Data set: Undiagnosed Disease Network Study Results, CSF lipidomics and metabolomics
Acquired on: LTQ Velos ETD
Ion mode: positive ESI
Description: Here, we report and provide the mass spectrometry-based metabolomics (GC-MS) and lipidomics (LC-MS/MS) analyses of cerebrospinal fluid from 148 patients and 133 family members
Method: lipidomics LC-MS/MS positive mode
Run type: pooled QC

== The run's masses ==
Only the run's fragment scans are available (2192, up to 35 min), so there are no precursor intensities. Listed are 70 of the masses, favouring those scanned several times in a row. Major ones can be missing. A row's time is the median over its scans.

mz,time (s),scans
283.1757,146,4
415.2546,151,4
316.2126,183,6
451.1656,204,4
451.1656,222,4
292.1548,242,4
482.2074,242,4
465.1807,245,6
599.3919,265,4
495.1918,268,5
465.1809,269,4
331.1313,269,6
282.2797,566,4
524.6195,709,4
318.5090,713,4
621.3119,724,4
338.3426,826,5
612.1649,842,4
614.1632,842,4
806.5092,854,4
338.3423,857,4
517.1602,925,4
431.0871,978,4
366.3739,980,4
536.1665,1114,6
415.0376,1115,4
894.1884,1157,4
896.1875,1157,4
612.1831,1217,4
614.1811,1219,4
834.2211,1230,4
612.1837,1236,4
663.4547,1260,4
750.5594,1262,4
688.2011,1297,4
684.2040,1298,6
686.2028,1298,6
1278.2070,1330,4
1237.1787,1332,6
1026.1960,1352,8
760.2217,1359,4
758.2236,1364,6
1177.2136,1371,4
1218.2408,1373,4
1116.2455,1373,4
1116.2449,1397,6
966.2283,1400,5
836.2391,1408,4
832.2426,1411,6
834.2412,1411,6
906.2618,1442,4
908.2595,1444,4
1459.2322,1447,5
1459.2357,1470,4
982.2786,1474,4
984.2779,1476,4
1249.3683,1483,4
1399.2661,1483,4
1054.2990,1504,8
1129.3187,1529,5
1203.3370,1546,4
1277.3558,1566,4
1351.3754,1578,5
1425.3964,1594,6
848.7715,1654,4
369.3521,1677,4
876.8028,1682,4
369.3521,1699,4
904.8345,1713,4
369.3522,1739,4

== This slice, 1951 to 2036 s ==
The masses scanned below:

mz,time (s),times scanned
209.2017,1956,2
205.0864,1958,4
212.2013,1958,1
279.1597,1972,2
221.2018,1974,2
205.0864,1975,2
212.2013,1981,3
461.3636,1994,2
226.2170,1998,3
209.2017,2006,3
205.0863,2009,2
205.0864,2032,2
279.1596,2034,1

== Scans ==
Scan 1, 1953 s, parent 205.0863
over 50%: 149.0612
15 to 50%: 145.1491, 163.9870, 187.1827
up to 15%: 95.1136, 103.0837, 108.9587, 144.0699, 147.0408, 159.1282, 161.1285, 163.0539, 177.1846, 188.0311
Tentative composition C12H13O3+. This scan alone may not settle the call.

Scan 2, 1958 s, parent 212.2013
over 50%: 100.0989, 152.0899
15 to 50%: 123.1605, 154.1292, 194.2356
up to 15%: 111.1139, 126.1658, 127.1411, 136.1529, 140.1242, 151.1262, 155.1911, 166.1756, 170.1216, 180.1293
Tentative composition C13H26NO+. This scan alone may not settle the call. Much of the strong signal is not assigned to this ion.

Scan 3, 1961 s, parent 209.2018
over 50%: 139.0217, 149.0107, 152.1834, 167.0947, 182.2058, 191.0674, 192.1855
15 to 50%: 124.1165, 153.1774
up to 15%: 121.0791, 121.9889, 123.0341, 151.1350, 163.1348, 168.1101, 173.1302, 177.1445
Reads as siloxane background ion. This scan alone may not settle the call. Estimated probability 0.84.

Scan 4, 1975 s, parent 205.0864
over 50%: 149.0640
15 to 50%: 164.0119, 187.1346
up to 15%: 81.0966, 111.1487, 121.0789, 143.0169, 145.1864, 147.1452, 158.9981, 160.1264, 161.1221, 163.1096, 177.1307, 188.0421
Tentative composition C12H13O3+. This scan alone may not settle the call. Much of the strong signal is not assigned to this ion.

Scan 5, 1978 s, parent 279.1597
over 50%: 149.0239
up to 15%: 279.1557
C16H23O4+; most likely C16H22O4 as [M+H]+. No structure assigned. Estimated probability 0.87. Likely class: Benzene and substituted derivatives.

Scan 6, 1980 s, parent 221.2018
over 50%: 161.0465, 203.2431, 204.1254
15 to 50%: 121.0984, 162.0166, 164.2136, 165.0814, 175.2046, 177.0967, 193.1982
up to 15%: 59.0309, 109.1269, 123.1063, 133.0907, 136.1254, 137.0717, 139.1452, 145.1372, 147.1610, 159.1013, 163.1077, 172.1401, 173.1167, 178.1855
No confident match or formula.

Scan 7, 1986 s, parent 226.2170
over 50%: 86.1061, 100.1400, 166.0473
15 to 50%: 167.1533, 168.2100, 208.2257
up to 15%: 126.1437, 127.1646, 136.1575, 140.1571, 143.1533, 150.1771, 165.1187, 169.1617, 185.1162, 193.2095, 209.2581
Tentative composition C14H28NO+. This scan alone may not settle the call. Much of the strong signal is not assigned to this ion.

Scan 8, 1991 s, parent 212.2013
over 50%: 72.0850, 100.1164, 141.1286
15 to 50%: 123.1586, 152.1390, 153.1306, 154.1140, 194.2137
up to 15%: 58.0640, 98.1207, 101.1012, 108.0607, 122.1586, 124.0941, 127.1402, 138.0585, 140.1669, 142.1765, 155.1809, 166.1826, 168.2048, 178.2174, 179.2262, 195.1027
Tentative composition C13H26NO+. Much of the strong signal is not assigned to this ion.

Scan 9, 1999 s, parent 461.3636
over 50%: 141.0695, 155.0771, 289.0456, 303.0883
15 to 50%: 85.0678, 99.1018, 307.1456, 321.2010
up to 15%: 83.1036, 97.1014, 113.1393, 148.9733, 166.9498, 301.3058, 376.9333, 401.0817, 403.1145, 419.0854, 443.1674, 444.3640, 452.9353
Tentative composition C29H49O4+. This ion alone may not settle the call. Much of the strong signal is not assigned to this ion.

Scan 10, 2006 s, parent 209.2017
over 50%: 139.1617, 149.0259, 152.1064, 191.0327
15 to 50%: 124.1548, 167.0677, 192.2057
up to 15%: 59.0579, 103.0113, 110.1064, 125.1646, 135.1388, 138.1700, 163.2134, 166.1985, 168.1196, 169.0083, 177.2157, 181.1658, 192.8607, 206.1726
Reads as siloxane background ion. This scan alone may not settle the call. Estimated probability 0.93.

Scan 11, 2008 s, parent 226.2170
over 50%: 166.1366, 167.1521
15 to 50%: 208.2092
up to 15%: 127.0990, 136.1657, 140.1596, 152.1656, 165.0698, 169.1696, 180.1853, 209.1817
Tentative composition C14H28NO+. Estimated probability 0.65.

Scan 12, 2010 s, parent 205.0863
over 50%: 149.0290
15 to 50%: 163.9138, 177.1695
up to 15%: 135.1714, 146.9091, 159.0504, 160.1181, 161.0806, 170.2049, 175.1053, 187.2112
The ion is C12H13O3+. This scan alone may not settle the call. Much of the strong signal is not assigned to this ion.

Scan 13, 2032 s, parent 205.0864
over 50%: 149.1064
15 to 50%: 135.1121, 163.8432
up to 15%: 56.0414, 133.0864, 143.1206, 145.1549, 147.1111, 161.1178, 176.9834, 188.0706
Tentative composition C12H13O3+. This scan alone may not settle the call. Much of the strong signal is not assigned to this ion.

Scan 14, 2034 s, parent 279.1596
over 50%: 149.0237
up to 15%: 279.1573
C16H23O4+; most likely C16H22O4 as [M+H]+. No structure assigned. Estimated probability 0.73. Likely class: Benzene and substituted derivatives. This scan alone may not settle the call.
Possible structures for C16H22O4 [M+H]+ (probability):
- Dibutyl phthalate, CCCCOC(=O)c1ccccc1C(=O)OCCCC: 27%
- Diisobutyl phthalate, CC(C)COC(=O)c1ccccc1C(=O)OCC(C)C: 5%
- Octyl hydrogen phthalate, CCCCCCCCOC(=O)c1ccccc1C(=O)O: 5%
- something else: 63%

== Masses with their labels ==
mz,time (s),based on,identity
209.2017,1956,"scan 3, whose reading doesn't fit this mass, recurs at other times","unknown (perhaps background, or a peak's tail)"
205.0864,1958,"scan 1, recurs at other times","tentatively C12H13O3+ (perhaps background, or a peak's tail)"
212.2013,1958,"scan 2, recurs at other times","tentatively C13H26NO+ (the spectrum may be mixed) (perhaps background, or a peak's tail)"
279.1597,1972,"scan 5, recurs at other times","probably C16H22O4 [M+H]+ (perhaps background, or a peak's tail)"
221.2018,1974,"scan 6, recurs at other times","unknown (perhaps background, or a peak's tail)"
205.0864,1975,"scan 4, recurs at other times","tentatively C12H13O3+ (the spectrum may be mixed) (perhaps background, or a peak's tail)"
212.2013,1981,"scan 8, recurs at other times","tentatively C13H26NO+ (the spectrum may be mixed) (perhaps background, or a peak's tail)"
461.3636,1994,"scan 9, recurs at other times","tentatively C29H49O4+ (the spectrum may be mixed) (perhaps background, or a peak's tail)"
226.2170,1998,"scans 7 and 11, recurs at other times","tentatively C14H28NO+ (the spectrum may be mixed) (perhaps background, or a peak's tail)"
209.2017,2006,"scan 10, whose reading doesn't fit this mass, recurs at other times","unknown (perhaps background, or a peak's tail)"
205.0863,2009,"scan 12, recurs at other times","probably C12H13O3+ (the spectrum may be mixed) (perhaps background, or a peak's tail)"
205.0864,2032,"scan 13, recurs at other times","tentatively C12H13O3+ (the spectrum may be mixed) (perhaps background, or a peak's tail)"
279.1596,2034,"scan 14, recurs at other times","probably C16H22O4 [M+H]+ (perhaps background, or a peak's tail)"